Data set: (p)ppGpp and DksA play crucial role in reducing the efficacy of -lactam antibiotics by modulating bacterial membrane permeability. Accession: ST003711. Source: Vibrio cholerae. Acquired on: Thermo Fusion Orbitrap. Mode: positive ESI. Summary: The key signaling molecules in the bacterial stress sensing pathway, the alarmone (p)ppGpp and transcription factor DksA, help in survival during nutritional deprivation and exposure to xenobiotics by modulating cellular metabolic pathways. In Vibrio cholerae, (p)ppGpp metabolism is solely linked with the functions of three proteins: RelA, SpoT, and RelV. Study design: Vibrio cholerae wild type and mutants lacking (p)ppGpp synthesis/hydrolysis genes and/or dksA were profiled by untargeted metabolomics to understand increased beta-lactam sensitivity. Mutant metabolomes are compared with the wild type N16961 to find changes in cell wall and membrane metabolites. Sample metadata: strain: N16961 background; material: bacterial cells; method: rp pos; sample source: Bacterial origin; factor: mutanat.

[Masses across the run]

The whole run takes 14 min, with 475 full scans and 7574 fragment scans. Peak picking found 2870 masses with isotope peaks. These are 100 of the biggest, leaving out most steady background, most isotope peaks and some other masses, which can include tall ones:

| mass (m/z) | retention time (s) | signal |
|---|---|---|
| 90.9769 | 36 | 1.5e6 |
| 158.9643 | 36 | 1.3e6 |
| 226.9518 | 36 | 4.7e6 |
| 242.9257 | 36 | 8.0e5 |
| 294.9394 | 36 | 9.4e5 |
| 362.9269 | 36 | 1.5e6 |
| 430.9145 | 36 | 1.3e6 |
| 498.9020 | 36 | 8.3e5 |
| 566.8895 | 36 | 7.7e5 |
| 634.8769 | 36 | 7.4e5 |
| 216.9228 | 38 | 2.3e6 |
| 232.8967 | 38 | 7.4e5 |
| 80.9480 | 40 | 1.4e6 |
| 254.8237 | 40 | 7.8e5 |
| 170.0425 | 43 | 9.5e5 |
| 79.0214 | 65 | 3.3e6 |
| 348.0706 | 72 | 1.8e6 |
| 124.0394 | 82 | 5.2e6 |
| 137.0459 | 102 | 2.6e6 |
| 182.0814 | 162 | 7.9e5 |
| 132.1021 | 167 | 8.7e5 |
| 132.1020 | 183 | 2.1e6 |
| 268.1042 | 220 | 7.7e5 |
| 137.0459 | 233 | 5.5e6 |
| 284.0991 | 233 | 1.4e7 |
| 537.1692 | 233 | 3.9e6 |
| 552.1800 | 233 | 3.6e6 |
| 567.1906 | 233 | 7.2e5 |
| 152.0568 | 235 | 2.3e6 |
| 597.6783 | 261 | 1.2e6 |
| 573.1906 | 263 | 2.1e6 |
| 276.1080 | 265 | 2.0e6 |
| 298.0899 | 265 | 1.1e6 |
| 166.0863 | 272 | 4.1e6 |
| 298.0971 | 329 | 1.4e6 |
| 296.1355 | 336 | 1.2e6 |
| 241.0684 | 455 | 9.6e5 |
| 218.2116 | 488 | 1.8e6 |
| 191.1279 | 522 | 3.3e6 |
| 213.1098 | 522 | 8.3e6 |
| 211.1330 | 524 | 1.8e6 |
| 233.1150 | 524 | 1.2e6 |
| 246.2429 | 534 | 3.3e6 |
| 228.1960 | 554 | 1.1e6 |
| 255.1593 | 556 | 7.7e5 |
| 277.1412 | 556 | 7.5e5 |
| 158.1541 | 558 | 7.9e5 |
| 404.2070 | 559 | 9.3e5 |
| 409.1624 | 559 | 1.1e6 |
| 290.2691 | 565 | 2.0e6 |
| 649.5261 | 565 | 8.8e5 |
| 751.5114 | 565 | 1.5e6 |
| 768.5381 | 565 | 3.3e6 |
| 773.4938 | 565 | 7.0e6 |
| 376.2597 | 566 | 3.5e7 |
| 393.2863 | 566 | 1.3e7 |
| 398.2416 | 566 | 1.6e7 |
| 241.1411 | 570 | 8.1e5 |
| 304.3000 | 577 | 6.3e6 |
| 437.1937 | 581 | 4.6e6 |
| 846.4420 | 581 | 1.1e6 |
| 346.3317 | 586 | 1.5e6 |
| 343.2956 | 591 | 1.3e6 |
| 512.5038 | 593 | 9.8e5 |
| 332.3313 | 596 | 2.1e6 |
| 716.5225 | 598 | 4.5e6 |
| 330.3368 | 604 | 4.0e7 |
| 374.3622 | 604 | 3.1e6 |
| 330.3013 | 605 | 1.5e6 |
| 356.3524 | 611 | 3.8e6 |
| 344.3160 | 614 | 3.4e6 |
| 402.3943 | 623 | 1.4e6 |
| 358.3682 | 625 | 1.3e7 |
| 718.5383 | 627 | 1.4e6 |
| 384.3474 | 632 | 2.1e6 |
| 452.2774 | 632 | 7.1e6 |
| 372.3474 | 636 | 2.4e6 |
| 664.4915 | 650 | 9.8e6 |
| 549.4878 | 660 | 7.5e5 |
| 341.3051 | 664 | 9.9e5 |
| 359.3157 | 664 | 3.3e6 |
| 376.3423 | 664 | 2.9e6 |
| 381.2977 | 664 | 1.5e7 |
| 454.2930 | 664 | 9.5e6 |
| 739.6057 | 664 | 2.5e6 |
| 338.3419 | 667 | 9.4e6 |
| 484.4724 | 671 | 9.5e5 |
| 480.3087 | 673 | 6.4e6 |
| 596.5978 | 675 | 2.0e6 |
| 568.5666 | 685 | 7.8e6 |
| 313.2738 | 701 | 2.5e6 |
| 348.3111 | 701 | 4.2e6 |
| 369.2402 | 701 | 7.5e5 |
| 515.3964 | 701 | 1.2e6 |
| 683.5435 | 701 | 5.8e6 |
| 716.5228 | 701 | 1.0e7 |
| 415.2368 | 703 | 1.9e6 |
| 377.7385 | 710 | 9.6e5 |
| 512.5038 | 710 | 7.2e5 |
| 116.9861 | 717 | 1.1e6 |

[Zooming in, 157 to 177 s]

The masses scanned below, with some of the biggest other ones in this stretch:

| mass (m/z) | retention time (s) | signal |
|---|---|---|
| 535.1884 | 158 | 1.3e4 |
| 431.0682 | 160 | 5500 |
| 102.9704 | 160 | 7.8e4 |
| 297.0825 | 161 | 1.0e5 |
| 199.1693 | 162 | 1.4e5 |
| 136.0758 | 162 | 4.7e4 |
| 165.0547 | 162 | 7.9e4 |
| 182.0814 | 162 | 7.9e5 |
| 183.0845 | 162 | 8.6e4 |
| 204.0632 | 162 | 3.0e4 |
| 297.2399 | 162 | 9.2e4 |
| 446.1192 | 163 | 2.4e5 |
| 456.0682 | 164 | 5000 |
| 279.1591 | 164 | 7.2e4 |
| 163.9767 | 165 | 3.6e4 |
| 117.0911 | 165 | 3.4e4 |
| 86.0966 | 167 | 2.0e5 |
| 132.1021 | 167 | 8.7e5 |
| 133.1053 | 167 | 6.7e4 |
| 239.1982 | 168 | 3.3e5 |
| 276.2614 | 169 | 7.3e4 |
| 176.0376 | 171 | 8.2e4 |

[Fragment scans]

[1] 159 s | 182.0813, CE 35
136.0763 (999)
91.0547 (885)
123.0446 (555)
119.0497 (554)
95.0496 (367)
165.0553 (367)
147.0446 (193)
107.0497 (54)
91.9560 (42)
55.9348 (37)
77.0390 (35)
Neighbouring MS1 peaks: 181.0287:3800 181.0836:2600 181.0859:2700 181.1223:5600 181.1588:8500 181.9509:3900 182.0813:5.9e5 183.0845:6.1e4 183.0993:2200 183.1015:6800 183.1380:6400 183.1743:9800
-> Neutral formula C9H11NO3 ([M+H]+); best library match Tyrosine, SMILES NC(Cc1ccc(O)cc1)C(=O)O. Belongs to Organic acids and derivatives > Carboxylic acids and derivatives.
Assigned peaks: m/z 77.0390 C6H5+ phenyl | m/z 91.0547 C7H7+ benzyl/tropylium | m/z 95.0496 C6H7O+ (C3H5NO2 lost) | m/z 107.0497 C7H7O+ hydroxybenzyl | m/z 119.0497 C8H7O+ (CH5NO2 lost) | m/z 123.0446 C7H7O2+ (C2H5NO lost) | m/z 136.0763 C8H10NO+ tyrosine immonium | m/z 147.0446 C9H7O2+ (H2O + NH3 lost) | m/z 165.0553 C9H9O3+ (NH3 lost)

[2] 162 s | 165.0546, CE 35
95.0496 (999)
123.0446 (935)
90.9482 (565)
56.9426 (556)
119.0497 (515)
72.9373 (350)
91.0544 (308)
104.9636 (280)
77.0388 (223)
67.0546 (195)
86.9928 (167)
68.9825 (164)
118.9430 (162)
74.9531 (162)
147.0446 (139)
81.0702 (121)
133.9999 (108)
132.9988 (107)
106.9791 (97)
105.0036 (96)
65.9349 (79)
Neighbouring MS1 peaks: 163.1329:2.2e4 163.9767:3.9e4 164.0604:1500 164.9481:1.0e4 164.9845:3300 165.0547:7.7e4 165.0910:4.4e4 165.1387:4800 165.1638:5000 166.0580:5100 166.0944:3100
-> Comes out with scan 1, and the two masses fit one molecule, C9H11NO3, as [M+H]+ there and [M+H-NH3]+ here. That would make the ion C9H9O3+.
Assigned peaks: m/z 67.0546 C5H7+ (C4H2O3 lost) | m/z 77.0388 C6H5+ (C3H4O3 lost) | m/z 81.0702 C6H9+ (C3O3 lost) | m/z 91.0544 C7H7+ (C2H2O3 lost) | m/z 95.0496 C6H7O+ (C3H2O2 lost) | m/z 119.0497 C8H7O+ (CH2O2 lost) | m/z 123.0446 C7H7O2+ (C2H2O lost) | m/z 147.0446 C9H7O2+ (H2O lost)

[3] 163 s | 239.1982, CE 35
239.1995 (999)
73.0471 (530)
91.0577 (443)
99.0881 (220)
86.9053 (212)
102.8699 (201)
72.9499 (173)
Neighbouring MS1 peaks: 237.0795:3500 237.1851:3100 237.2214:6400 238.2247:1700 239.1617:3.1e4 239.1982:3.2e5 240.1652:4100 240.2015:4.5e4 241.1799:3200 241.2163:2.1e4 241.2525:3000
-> Likely siloxane background ion. A better scan would help confirm this. (p = 0.93)

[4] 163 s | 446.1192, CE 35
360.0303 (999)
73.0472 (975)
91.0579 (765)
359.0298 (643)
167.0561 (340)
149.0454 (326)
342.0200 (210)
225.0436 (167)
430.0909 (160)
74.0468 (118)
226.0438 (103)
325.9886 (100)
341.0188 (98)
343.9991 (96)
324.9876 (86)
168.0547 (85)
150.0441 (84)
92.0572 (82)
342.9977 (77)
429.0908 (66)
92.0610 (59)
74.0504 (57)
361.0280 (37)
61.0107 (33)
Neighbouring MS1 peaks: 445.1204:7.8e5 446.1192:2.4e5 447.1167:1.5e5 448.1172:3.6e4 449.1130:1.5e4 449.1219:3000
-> Likely siloxane background ion. (p = 0.95)

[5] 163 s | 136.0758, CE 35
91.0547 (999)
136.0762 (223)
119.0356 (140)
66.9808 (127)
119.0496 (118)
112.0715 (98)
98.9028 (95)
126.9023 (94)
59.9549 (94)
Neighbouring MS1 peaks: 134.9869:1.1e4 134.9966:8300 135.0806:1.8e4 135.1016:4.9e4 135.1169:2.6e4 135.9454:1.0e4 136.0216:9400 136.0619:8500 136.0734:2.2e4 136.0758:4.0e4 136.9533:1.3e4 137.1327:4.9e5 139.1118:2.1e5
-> Comes out with scan 1, whose fragments include this mass, so it may be a piece broken off in the ion source. Without that clue: Ion formula C8H10NO+; adduct and structure open. Possibly formed in the source. (p = 0.98).
Assigned peaks: m/z 91.0547 C7H7+ (CH3NO lost) | m/z 119.0496 C8H7O+ (NH3 lost) | m/z 136.0762 C8H10NO+ precursor

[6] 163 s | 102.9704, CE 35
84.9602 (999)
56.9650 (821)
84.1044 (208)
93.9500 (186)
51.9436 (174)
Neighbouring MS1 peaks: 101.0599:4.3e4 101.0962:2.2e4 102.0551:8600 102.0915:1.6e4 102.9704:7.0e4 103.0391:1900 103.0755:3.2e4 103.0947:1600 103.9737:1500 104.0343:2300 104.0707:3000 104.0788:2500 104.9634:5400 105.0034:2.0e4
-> Likely inorganic or metal-containing ion. (p = 0.65)

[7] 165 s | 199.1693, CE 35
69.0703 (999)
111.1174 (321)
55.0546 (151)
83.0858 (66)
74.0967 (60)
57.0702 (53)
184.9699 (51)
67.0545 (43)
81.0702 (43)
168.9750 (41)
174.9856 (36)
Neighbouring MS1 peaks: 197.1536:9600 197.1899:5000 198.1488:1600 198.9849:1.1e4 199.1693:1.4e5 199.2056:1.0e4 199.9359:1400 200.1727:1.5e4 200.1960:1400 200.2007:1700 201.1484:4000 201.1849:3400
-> Likely formula C12H22O2 ([M+H]+, ion C12H23O2+). (p = 0.88).
Assigned peaks: m/z 55.0546 C4H7+ | m/z 57.0702 C4H9+ | m/z 67.0545 C5H7+ | m/z 69.0703 C5H9+ | m/z 81.0702 C6H9+ | m/z 83.0858 C6H11+ | m/z 111.1174 C8H15+ (C4H8O2 lost)

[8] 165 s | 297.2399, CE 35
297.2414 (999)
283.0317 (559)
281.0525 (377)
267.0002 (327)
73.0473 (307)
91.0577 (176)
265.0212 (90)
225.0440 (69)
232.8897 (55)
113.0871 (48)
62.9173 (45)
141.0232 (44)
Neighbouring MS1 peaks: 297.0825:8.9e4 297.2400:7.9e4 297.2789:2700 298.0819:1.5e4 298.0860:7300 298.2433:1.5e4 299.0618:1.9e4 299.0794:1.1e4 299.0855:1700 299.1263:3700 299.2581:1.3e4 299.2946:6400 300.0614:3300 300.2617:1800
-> Ion formula C16H34NaO3+; adduct and structure open. This ion alone may not settle the call. Much of the strong signal is not assigned to this ion. The spectrum may be mixed.

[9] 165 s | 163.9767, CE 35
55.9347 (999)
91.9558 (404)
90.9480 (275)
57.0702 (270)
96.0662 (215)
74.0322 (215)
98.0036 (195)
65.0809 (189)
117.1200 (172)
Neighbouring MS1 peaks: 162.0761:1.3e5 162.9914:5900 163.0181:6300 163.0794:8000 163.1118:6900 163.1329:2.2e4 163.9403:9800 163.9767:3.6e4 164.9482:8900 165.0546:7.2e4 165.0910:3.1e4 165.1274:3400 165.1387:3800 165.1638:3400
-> Likely inorganic or metal-containing ion. (p = 0.80)

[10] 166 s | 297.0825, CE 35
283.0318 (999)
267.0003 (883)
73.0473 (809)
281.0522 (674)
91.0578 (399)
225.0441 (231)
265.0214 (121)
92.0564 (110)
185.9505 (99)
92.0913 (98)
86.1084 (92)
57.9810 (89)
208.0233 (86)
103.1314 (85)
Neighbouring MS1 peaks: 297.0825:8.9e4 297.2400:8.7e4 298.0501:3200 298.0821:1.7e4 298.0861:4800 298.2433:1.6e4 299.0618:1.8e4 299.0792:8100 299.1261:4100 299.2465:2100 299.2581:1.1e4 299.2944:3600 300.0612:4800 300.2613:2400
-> Probably not a sample metabolite as such: iron adduct ion, FeC10H25O4S+. (p = 0.68)

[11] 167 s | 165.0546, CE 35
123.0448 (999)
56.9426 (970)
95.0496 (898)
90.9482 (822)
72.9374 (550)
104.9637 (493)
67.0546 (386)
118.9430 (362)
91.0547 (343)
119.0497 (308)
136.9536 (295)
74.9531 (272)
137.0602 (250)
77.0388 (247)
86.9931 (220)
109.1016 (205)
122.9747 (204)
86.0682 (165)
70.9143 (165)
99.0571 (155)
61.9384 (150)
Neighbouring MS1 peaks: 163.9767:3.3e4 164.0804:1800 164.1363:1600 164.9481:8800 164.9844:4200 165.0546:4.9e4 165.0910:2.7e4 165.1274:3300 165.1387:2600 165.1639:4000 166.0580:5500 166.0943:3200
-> Appears at about the same time as scan 1, and the two masses fit one molecule, C9H11NO3, as [M+H]+ there and [M+H-NH3]+ here. That would make the ion C9H9O3+.

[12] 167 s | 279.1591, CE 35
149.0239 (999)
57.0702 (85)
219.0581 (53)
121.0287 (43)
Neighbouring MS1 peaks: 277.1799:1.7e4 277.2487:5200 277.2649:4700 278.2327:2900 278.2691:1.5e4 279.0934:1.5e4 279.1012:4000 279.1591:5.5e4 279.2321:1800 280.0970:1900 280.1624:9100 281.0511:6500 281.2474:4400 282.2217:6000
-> [M+H]+ of C16H22O4; probably Dibutyl phthalate, CCCCOC(=O)c1ccccc1C(=O)OCCCC or a near isomer. (p = 0.82). Likely class: Benzene and substituted derivatives.
Assigned peaks: m/z 57.0702 C4H9+ | m/z 121.0287 C7H5O2+ | m/z 149.0239 C8H5O3+

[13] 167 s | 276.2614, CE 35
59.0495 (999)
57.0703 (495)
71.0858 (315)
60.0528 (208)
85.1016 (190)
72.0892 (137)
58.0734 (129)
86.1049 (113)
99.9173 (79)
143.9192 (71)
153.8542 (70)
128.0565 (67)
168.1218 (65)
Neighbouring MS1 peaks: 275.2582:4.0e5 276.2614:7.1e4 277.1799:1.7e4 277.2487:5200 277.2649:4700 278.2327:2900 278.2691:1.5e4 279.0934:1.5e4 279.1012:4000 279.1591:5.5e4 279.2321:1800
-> Likely formula C16H34O3 ([M+H]+, ion C16H35O3+). The selected precursor is its M+1 isotope peak. (p = 0.92)

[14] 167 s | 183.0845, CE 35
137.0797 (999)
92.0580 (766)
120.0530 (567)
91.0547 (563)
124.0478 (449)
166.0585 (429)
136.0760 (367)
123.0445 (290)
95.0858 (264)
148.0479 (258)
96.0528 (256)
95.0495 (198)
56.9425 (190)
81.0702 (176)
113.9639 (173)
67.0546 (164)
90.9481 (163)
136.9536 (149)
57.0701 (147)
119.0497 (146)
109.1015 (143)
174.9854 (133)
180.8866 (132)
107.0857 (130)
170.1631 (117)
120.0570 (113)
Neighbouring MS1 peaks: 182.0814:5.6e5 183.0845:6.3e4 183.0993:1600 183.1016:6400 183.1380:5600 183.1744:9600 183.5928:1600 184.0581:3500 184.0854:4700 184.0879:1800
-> Ion formula C9H12NO3+; adduct and structure open. The selected precursor is its M+1 isotope peak.

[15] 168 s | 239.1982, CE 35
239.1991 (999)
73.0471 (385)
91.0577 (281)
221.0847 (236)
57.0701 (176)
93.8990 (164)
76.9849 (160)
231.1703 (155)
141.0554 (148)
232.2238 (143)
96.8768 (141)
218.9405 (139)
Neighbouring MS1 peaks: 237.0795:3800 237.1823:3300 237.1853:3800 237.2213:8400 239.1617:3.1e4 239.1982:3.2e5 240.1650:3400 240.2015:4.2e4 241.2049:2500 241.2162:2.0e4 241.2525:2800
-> Likely siloxane background ion. A better scan would help confirm this. (p = 0.93)

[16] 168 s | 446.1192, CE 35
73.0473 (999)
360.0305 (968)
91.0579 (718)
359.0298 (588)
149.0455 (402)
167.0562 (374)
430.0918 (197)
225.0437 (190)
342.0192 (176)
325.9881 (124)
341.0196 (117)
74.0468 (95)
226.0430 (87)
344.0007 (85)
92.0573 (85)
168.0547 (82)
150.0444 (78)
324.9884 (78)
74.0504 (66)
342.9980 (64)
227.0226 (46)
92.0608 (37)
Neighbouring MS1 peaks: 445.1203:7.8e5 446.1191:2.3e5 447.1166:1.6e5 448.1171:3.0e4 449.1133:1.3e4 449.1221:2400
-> Likely siloxane background ion. (p = 0.95)

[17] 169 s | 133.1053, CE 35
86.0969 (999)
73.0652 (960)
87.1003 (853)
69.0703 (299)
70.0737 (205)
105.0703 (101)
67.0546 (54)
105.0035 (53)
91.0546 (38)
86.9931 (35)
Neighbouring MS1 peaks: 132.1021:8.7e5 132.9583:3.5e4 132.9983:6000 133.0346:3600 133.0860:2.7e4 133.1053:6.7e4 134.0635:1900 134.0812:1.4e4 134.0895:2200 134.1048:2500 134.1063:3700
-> Likely formula C6H13NO2 ([M+H]+, ion C6H14NO2+). (p = 0.83) Likely class: Carboxylic acids and derivatives. The selected precursor is its M+1 isotope peak. The spectrum may be mixed.

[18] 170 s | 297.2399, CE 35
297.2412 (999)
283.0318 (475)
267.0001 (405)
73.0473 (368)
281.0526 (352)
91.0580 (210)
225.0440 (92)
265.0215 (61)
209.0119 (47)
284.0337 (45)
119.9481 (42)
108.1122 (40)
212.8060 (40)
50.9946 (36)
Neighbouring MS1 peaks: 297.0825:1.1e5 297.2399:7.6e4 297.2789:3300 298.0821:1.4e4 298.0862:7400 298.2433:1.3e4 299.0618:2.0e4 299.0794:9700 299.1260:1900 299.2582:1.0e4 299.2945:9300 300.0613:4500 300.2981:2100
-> Ion formula C16H34NaO3+; adduct and structure open. This ion alone may not settle the call. Much of the strong signal is not assigned to this ion. The spectrum may be mixed.

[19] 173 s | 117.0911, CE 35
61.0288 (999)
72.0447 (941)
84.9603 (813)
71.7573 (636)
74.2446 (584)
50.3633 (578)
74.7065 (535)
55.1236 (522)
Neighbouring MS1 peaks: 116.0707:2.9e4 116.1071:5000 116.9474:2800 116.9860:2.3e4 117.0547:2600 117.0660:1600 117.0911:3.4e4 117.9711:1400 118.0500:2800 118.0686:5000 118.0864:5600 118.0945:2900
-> Likely formula C6H12O2 ([M+H]+, ion C6H13O2+). Much of the strong signal is not assigned to this ion.

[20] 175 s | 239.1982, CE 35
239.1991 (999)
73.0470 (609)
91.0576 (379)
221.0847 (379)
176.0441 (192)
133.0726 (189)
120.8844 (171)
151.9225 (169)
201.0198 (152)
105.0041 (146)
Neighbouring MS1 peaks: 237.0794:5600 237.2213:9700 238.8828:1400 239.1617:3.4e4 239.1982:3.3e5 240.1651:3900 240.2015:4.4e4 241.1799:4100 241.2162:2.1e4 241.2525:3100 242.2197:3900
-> Likely siloxane background ion. A better scan would help confirm this. (p = 0.93)

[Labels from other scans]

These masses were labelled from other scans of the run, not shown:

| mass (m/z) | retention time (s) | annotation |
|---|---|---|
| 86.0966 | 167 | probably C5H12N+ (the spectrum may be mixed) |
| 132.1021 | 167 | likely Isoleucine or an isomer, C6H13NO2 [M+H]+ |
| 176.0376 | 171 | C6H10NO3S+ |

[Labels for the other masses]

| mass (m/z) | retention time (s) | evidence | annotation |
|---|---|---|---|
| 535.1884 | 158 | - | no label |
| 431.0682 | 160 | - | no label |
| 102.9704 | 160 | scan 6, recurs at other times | probably an inorganic or metal-containing ion (perhaps background, or a peak's tail) |
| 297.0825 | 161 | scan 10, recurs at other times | probably an iron adduct ion (perhaps background, or a peak's tail) |
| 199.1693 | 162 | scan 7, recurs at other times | probably C12H22O2 [M+H]+ (perhaps background, or a peak's tail) |
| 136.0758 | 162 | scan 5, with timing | C8H10NO+, probably an in-source fragment of the molecule that gives 182.0814 (putatively Tyrosine) |
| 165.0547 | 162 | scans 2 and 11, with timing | probably [M+H-NH3]+ of the molecule that gives 182.0814 (putatively Tyrosine) |
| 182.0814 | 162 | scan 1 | putatively Tyrosine, C9H11NO3 [M+H]+ |
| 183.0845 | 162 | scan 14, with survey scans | probably an isotope peak of 182.0814 |
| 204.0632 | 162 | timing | probably [M+Na]+ of the molecule that gives 182.0814 (putatively Tyrosine) |
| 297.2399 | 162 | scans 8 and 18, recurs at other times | probably C16H34NaO3+ (the spectrum may be mixed) (perhaps background, or a peak's tail) |
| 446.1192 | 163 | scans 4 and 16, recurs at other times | probably a siloxane background ion (perhaps background, or a peak's tail) |
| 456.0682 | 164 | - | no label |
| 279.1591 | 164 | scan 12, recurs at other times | likely Dibutyl phthalate or an isomer, C16H22O4 [M+H]+, usually a lab contaminant (perhaps background, or a peak's tail) |
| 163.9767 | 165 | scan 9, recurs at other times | probably an inorganic or metal-containing ion (perhaps background, or a peak's tail) |
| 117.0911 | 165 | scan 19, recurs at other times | probably C6H12O2 [M+H]+ (the spectrum may be mixed) (perhaps background, or a peak's tail) |
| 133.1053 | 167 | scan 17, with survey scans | probably an isotope peak of 132.1021 |
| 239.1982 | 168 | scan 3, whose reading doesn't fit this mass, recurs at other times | no label (perhaps background, or a peak's tail) |
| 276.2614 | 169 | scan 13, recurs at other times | perhaps an isotope peak of C16H35O3+ (perhaps background, or a peak's tail) |

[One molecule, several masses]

- At 162 s, 4 masses probably come from one molecule, putatively Tyrosine (C9H11NO3): 182.0814 [M+H]+, 204.0632 [M+Na]+, 165.0547 [M+H-NH3]+ and 136.0758 fragment.